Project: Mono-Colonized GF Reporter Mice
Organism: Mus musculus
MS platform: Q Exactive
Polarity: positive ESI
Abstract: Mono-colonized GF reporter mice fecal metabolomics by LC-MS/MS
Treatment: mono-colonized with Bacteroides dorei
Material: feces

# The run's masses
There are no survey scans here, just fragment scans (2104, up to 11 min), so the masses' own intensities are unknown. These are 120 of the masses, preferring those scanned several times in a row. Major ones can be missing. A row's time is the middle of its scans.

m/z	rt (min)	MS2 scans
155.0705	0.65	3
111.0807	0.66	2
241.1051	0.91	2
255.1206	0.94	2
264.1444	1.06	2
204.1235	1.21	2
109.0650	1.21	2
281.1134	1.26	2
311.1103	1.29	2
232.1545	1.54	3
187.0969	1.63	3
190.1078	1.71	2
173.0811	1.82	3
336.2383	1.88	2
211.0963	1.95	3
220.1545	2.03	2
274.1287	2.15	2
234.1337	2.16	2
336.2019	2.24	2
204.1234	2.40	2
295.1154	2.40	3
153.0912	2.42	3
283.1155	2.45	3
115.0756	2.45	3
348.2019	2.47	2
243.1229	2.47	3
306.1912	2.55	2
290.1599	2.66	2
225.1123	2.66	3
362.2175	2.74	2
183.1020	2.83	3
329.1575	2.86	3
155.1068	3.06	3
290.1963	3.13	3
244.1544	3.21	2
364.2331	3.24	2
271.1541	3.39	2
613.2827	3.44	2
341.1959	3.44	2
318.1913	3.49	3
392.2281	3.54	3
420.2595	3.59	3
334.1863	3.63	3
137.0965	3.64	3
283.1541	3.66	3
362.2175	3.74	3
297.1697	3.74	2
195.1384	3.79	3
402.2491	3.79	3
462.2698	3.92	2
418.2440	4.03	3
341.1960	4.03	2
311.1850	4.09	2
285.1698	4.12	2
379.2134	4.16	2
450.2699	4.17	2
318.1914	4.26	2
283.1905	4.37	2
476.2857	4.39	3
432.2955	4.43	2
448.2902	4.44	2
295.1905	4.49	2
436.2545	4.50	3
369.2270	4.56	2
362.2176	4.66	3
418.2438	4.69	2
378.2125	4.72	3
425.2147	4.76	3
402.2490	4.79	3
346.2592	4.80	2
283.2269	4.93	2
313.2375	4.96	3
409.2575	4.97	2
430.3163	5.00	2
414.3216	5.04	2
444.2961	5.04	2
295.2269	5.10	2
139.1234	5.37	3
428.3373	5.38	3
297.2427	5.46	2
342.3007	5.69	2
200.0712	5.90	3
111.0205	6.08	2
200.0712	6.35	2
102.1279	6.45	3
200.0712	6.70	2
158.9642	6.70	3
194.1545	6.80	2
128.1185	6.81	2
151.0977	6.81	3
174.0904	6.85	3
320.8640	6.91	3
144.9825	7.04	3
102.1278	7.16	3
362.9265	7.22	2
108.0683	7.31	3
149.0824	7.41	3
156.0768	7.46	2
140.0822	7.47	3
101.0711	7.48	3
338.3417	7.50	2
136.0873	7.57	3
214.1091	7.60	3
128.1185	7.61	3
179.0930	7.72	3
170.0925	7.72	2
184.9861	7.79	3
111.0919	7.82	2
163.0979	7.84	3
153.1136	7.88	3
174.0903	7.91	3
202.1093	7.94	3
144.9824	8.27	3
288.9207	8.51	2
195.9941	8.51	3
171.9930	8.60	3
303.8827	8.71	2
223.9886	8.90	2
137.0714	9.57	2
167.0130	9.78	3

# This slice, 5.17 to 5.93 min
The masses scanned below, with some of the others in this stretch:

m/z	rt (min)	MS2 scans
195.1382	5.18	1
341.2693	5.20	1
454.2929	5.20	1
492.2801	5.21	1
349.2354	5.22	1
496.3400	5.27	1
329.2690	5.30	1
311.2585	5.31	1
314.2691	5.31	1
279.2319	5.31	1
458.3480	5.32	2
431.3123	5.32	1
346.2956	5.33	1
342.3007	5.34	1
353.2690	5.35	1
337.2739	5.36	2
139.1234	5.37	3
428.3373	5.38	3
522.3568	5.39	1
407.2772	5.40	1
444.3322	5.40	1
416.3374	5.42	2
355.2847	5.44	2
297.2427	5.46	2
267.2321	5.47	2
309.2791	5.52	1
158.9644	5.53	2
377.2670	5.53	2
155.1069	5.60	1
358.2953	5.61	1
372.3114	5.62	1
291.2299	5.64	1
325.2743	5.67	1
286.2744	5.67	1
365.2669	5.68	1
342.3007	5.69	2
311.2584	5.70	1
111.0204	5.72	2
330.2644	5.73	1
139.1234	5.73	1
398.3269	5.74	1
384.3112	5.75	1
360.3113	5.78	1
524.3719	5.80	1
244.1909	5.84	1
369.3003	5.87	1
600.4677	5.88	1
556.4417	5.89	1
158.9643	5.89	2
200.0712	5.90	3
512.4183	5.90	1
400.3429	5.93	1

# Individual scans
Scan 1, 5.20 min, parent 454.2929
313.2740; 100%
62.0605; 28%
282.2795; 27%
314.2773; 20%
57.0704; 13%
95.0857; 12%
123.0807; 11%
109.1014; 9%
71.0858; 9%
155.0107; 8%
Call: Level 3: LPE 16:0 | C21H44NO7P | [M+H]+. Branching and the place of the chain on the backbone are not determined.
Peak assignments: 313.2740 C19H37O3+; 282.2795 C18H36NO+; 155.0107 C3H8O5P+; 109.1014 C8H13+; 95.0857 C7H11+; 71.0858 C5H11+; 62.0605 C2H8NO+; 57.0704 C4H9+

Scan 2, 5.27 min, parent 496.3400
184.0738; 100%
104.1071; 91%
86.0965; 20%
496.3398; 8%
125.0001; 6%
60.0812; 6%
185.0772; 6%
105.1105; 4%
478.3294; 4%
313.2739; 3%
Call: LPC 16:0, C24H50NO7P, [M+H]+; lysophosphatidylcholine by its class-specific fragments.
Peak assignments: 496.3398 C24H51NO7P+ precursor; 184.0738 C5H15NO4P+; 125.0001 C2H6O4P+; 104.1071 C5H14NO+; 86.0965 C5H12N+; 60.0812 C3H10N+

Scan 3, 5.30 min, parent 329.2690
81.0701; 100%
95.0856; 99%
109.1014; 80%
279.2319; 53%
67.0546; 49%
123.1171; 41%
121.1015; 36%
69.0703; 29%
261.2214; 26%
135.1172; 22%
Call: C19H37O4+; most likely C19H36O4 as [M+H]+. No structure assigned. (p = 0.86).
Peak assignments: 279.2319 C18H31O2+; 261.2214 C18H29O+; 135.1172 C10H15+; 123.1171 C9H15+; 109.1014 C8H13+; 95.0856 C7H11+; 81.0701 C6H9+; 69.0703 C5H9+; 67.0546 C5H7+

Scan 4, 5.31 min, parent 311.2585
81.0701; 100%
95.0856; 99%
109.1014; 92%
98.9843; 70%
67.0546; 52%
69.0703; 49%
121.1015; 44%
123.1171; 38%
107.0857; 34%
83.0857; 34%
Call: Appears at about the same time as scan 3, and together they fit one molecule, C19H36O4, as [M+H]+ there and [M+H-H2O]+ here. So this ion is probably C19H35O3+.
Peak assignments: 123.1171 C9H15+; 109.1014 C8H13+; 107.0857 C8H11+; 95.0856 C7H11+; 83.0857 C6H11+; 81.0701 C6H9+; 69.0703 C5H9+; 67.0546 C5H7+

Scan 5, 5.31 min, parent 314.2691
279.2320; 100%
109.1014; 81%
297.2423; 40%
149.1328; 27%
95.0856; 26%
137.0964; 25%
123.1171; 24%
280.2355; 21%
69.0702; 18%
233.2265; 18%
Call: Composition C18H36NO3+; not identified further. (p = 1.00).
Peak assignments: 297.2423 C18H33O3+; 279.2320 C18H31O2+; 233.2265 C17H29+; 149.1328 C11H17+; 123.1171 C9H15+; 109.1014 C8H13+; 95.0856 C7H11+; 69.0702 C5H9+

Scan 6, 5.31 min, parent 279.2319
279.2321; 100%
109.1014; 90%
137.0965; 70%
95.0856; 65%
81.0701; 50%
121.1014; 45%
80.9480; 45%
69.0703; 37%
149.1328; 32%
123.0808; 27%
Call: Composition C18H31O2+; not identified further. (p = 0.99).
Peak assignments: 279.2321 C18H31O2+ precursor; 149.1328 C11H17+; 109.1014 C8H13+; 95.0856 C7H11+; 81.0701 C6H9+; 69.0703 C5H9+

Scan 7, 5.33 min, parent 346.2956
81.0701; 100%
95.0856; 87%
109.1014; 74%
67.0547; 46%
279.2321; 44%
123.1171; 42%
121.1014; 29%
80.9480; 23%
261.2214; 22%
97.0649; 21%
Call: Comes out with scan 3, and the two masses fit one molecule, C19H36O4, as [M+H]+ there and [M+NH4]+ here. That would make the ion C19H40NO4+.
Peak assignments: 279.2321 C18H31O2+; 261.2214 C18H29O+; 123.1171 C9H15+; 109.1014 C8H13+; 97.0649 C6H9O+; 95.0856 C7H11+; 81.0701 C6H9+; 67.0547 C5H7+

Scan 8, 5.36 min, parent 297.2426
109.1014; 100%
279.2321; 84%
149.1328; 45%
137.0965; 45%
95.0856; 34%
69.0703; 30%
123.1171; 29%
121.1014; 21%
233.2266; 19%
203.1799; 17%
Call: Composition C18H33O3+; not identified further. (p = 1.00).
Peak assignments: 279.2321 C18H31O2+; 233.2266 C17H29+; 203.1799 C15H23+; 149.1328 C11H17+; 123.1171 C9H15+; 109.1014 C8H13+; 95.0856 C7H11+; 69.0703 C5H9+

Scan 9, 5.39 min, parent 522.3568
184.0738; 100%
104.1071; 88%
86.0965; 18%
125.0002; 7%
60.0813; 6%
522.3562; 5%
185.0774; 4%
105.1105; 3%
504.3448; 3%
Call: Lipid: LPC 18:1 (C26H52NO7P, [M+H]+).
Peak assignments: 522.3562 C26H53NO7P+ precursor; 184.0738 C5H15NO4P+; 125.0002 C2H6O4P+; 104.1071 C5H14NO+; 86.0965 C5H12N+; 60.0813 C3H10N+

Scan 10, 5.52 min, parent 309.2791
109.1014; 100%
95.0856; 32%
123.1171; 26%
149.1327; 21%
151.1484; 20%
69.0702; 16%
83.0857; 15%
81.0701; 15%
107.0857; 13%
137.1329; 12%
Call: Composition C20H37O2+; not identified further. (p = 1.00).
Peak assignments: 151.1484 C11H19+; 149.1327 C11H17+; 137.1329 C10H17+; 123.1171 C9H15+; 109.1014 C8H13+; 107.0857 C8H11+; 95.0856 C7H11+; 83.0857 C6H11+; 81.0701 C6H9+; 69.0702 C5H9+

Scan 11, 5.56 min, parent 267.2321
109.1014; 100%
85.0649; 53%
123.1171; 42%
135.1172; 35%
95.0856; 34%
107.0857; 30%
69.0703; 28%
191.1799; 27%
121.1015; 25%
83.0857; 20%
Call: Composition C17H31O2+; not identified further. (p = 1.00).
Peak assignments: 191.1799 C14H23+; 135.1172 C10H15+; 123.1171 C9H15+; 109.1014 C8H13+; 107.0857 C8H11+; 95.0856 C7H11+; 85.0649 C5H9O+; 83.0857 C6H11+; 69.0703 C5H9+

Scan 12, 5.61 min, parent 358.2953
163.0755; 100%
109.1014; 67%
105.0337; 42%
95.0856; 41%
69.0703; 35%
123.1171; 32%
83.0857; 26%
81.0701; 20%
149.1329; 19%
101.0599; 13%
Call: Composition C20H40NO4+; not identified further. (p = 0.96).
Peak assignments: 163.0755 C10H11O2+; 149.1329 C11H17+; 123.1171 C9H15+; 109.1014 C8H13+; 105.0337 C7H5O+; 101.0599 C5H9O2+; 95.0856 C7H11+; 83.0857 C6H11+; 81.0701 C6H9+; 69.0703 C5H9+

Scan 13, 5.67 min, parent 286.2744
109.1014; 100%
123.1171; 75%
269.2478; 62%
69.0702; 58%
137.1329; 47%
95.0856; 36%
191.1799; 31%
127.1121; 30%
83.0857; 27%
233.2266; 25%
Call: C17H36NO2+; most likely C17H32O2 as [M+NH4]+. No structure assigned. (p = 0.96).
Peak assignments: 269.2478 C17H33O2+; 233.2266 C17H29+; 191.1799 C14H23+; 137.1329 C10H17+; 127.1121 C8H15O+; 123.1171 C9H15+; 109.1014 C8H13+; 95.0856 C7H11+; 83.0857 C6H11+; 69.0702 C5H9+

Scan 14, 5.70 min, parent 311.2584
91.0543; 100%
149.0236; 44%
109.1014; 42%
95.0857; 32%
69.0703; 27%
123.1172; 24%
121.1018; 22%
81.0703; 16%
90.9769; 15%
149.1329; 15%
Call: Composition C19H35O3+; not identified further. (p = 1.00).
Peak assignments: 149.1329 C11H17+; 123.1172 C9H15+; 109.1014 C8H13+; 95.0857 C7H11+; 91.0543 C7H7+; 81.0703 C6H9+; 69.0703 C5H9+

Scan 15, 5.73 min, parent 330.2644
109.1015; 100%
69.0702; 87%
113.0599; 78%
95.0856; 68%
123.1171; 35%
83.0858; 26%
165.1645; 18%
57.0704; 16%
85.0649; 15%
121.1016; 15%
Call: Composition C18H36NO4+; not identified further. (p = 1.00).
Peak assignments: 165.1645 C12H21+; 123.1171 C9H15+; 113.0599 C6H9O2+; 109.1015 C8H13+; 95.0856 C7H11+; 85.0649 C5H9O+; 83.0858 C6H11+; 69.0702 C5H9+; 57.0704 C4H9+

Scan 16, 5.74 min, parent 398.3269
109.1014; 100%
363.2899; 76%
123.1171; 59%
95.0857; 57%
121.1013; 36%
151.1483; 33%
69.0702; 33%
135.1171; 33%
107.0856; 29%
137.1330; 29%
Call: C23H44NO4+; most likely C23H40O4 as [M+NH4]+. No structure assigned. (p = 0.98).
Peak assignments: 363.2899 C23H39O3+; 151.1483 C11H19+; 137.1330 C10H17+; 135.1171 C10H15+; 123.1171 C9H15+; 109.1014 C8H13+; 107.0856 C8H11+; 95.0857 C7H11+; 69.0702 C5H9+

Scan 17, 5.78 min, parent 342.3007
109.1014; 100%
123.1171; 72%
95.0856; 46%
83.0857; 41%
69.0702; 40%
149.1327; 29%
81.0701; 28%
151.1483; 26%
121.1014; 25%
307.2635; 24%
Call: C20H40NO3+; most likely C20H36O3 as [M+NH4]+. No structure assigned. (p = 0.97).
Peak assignments: 307.2635 C20H35O2+; 151.1483 C11H19+; 149.1327 C11H17+; 123.1171 C9H15+; 109.1014 C8H13+; 95.0856 C7H11+; 83.0857 C6H11+; 81.0701 C6H9+; 69.0702 C5H9+

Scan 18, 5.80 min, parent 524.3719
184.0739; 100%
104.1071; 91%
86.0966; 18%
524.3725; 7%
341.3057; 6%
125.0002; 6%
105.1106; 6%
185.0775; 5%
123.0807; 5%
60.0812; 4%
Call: lysophosphatidylcholine; LPC 18:0; C26H54NO7P; [M+H]+.
Peak assignments: 524.3725 C26H55NO7P+ precursor; 341.3057 C21H41O3+; 184.0739 C5H15NO4P+; 125.0002 C2H6O4P+; 104.1071 C5H14NO+; 86.0966 C5H12N+; 60.0812 C3H10N+

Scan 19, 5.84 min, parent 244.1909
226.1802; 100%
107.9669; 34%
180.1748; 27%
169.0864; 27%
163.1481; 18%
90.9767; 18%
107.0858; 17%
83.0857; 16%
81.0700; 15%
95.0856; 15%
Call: C13H26NO3+; most likely C13H25NO3 as [M+H]+. No structure assigned. (p = 0.94).
Possible structures for C13H25NO3 [M+H]+ (probability): 0.13 13-amino-13-oxotridecanoic acid, NC(=O)CCCCCCCCCCCC(=O)O (in silico); 0.05 N-Undecanoylglycine, CCCCCCCCCCC(=O)NCC(=O)O; 0.82 other
Peak assignments: 226.1802 C13H24NO2+; 180.1748 C12H22N+; 163.1481 C12H19+; 107.0858 C8H11+; 95.0856 C7H11+; 83.0857 C6H11+; 81.0700 C6H9+

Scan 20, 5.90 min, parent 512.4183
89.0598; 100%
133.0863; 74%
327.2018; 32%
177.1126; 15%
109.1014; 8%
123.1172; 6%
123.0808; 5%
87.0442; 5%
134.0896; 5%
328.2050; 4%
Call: C26H58NO8+; most likely C26H54O8 as [M+NH4]+. No structure assigned. (p = 0.94).
Peak assignments: 327.2018 C14H31O8+; 177.1126 C8H17O4+; 133.0863 C6H13O3+; 123.1172 C9H15+; 109.1014 C8H13+; 89.0598 C4H9O2+; 87.0442 C4H7O2+

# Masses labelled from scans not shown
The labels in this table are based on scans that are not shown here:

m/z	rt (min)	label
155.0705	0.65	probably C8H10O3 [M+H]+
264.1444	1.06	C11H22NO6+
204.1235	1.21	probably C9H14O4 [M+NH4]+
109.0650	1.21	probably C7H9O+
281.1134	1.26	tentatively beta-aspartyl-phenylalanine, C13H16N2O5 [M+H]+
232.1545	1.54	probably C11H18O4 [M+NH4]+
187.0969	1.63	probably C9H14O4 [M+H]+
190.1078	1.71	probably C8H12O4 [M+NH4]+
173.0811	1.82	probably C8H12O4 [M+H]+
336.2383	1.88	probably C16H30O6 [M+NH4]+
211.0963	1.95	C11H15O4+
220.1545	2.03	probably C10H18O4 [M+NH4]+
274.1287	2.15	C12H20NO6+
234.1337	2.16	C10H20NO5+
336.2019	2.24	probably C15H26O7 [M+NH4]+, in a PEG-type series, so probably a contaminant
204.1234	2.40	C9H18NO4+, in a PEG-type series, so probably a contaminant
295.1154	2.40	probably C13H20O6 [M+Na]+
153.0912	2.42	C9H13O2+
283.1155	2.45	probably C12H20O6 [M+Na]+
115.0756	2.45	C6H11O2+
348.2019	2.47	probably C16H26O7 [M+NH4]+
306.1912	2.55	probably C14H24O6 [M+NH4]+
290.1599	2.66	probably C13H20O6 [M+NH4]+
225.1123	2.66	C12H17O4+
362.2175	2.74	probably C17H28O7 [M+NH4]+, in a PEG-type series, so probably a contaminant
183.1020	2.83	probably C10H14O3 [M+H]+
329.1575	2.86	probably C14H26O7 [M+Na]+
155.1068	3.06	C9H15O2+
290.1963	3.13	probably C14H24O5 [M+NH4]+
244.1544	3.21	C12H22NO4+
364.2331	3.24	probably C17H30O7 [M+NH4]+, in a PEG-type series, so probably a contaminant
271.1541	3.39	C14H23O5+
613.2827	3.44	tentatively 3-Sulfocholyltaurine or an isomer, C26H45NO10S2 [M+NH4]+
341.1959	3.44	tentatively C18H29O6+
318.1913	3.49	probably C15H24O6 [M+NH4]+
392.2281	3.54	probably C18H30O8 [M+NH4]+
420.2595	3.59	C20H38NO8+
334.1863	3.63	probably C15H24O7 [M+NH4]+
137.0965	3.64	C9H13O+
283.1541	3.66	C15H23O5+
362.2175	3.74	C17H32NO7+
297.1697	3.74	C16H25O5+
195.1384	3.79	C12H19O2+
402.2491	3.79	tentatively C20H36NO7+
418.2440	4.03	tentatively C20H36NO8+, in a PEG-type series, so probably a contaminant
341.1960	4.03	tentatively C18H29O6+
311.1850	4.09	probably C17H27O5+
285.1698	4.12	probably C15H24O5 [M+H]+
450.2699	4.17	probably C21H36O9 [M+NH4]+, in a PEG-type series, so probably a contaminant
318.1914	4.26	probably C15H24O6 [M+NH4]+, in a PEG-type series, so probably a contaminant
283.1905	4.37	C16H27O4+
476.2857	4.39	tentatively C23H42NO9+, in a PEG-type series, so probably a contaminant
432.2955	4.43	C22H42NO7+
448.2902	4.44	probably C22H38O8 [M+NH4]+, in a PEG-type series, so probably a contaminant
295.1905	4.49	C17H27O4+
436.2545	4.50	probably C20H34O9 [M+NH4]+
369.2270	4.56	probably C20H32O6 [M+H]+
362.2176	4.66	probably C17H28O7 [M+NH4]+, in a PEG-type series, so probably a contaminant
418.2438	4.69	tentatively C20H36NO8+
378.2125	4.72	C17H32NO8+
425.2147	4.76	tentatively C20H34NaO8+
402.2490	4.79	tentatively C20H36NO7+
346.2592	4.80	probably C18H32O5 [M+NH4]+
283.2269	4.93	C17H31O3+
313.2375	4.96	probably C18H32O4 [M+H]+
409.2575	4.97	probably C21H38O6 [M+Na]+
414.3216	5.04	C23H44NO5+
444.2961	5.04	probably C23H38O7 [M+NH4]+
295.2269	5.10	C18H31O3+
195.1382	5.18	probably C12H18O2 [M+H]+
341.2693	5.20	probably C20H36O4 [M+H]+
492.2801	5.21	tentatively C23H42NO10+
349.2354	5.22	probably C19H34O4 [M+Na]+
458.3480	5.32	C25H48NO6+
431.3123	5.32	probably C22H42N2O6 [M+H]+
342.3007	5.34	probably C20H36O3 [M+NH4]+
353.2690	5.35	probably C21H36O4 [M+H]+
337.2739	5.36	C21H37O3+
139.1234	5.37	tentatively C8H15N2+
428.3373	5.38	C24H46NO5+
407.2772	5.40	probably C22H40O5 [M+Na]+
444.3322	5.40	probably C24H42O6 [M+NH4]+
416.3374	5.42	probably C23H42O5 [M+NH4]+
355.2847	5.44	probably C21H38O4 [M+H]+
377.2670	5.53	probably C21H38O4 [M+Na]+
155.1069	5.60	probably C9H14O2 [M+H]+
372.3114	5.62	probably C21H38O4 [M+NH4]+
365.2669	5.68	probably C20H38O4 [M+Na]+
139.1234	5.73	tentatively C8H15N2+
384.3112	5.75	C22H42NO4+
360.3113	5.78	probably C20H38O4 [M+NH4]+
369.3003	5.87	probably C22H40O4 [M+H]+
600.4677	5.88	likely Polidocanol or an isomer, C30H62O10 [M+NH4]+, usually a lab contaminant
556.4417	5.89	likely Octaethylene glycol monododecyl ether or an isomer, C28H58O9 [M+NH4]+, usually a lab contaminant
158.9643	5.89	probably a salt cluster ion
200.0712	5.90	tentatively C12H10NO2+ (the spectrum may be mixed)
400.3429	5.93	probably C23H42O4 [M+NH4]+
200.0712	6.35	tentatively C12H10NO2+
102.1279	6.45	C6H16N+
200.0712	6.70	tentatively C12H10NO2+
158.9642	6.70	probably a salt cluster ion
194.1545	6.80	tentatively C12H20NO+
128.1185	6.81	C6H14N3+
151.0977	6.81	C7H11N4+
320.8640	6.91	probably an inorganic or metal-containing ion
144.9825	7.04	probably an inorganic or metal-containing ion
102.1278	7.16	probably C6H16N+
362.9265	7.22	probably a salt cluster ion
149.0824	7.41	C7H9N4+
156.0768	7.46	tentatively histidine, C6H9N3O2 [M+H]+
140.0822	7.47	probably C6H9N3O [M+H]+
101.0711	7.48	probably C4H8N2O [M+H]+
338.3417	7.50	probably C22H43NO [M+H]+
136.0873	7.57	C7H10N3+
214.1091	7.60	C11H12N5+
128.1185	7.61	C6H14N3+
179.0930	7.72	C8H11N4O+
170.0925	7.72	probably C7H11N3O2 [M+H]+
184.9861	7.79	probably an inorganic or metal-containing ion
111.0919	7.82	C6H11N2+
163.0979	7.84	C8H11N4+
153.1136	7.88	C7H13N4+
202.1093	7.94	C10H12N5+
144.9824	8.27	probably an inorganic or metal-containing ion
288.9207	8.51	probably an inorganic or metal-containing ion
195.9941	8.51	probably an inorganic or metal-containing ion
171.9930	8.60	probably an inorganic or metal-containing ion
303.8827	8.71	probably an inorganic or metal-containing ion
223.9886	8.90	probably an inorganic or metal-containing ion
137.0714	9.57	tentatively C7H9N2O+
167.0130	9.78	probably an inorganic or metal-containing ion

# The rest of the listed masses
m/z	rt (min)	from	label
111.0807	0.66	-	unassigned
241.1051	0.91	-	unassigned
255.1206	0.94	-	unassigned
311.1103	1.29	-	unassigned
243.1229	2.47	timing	probably [M+H-H2O]+ of the molecule that gives 283.1155 (C12H20O6)
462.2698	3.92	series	likely an ethoxylated polymer, in a series with steps of C2H4O
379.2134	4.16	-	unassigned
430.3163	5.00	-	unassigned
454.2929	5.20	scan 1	LPE 16:0, C21H44NO7P [M+H]+
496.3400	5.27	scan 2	LPC 16:0, C24H50NO7P [M+H]+
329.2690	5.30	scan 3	probably C19H36O4 [M+H]+
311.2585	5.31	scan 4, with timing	probably [M+H-H2O]+ of the molecule that gives 329.2690 (C19H36O4)
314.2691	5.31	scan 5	C18H36NO3+
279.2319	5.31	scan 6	C18H31O2+
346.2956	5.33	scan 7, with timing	probably [M+NH4]+ of the molecule that gives 329.2690 (C19H36O4)
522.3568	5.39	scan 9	LPC 18:1, C26H52NO7P [M+H]+
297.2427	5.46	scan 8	C18H33O3+
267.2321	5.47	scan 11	C17H31O2+
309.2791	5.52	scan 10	C20H37O2+
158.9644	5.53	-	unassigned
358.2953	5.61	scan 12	C20H40NO4+
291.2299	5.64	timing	probably [M+Na]+ of the molecule that gives 286.2744 (C17H32O2)
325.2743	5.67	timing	probably [M+H]+ of the molecule that gives 342.3007 (C20H36O3)
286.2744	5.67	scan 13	probably C17H32O2 [M+NH4]+
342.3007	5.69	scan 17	probably C20H36O3 [M+NH4]+
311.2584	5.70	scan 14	C19H35O3+
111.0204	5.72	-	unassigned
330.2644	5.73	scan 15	C18H36NO4+
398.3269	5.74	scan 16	probably C23H40O4 [M+NH4]+
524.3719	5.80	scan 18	LPC 18:0, C26H54NO7P [M+H]+
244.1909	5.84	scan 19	probably C13H25NO3 [M+H]+
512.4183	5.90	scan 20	probably C26H54O8 [M+NH4]+
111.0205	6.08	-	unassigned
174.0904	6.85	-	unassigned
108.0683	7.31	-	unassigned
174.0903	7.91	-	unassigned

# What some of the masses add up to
- At 2.45 min, 2 masses probably come from one molecule, C12H20O6: 283.1155 [M+Na]+ and 243.1229 [M+H-H2O]+.
- At 5.30 min, 3 masses probably come from one molecule, C19H36O4: 329.2690 [M+H]+, 346.2956 [M+NH4]+ and 311.2585 [M+H-H2O]+.
- At 5.67 min, 2 masses probably come from one molecule, C17H32O2: 286.2744 [M+NH4]+ and 291.2299 [M+Na]+.
- At 5.69 min, 2 masses probably come from one molecule, C20H36O3: 342.3007 [M+NH4]+ and 325.2743 [M+H]+.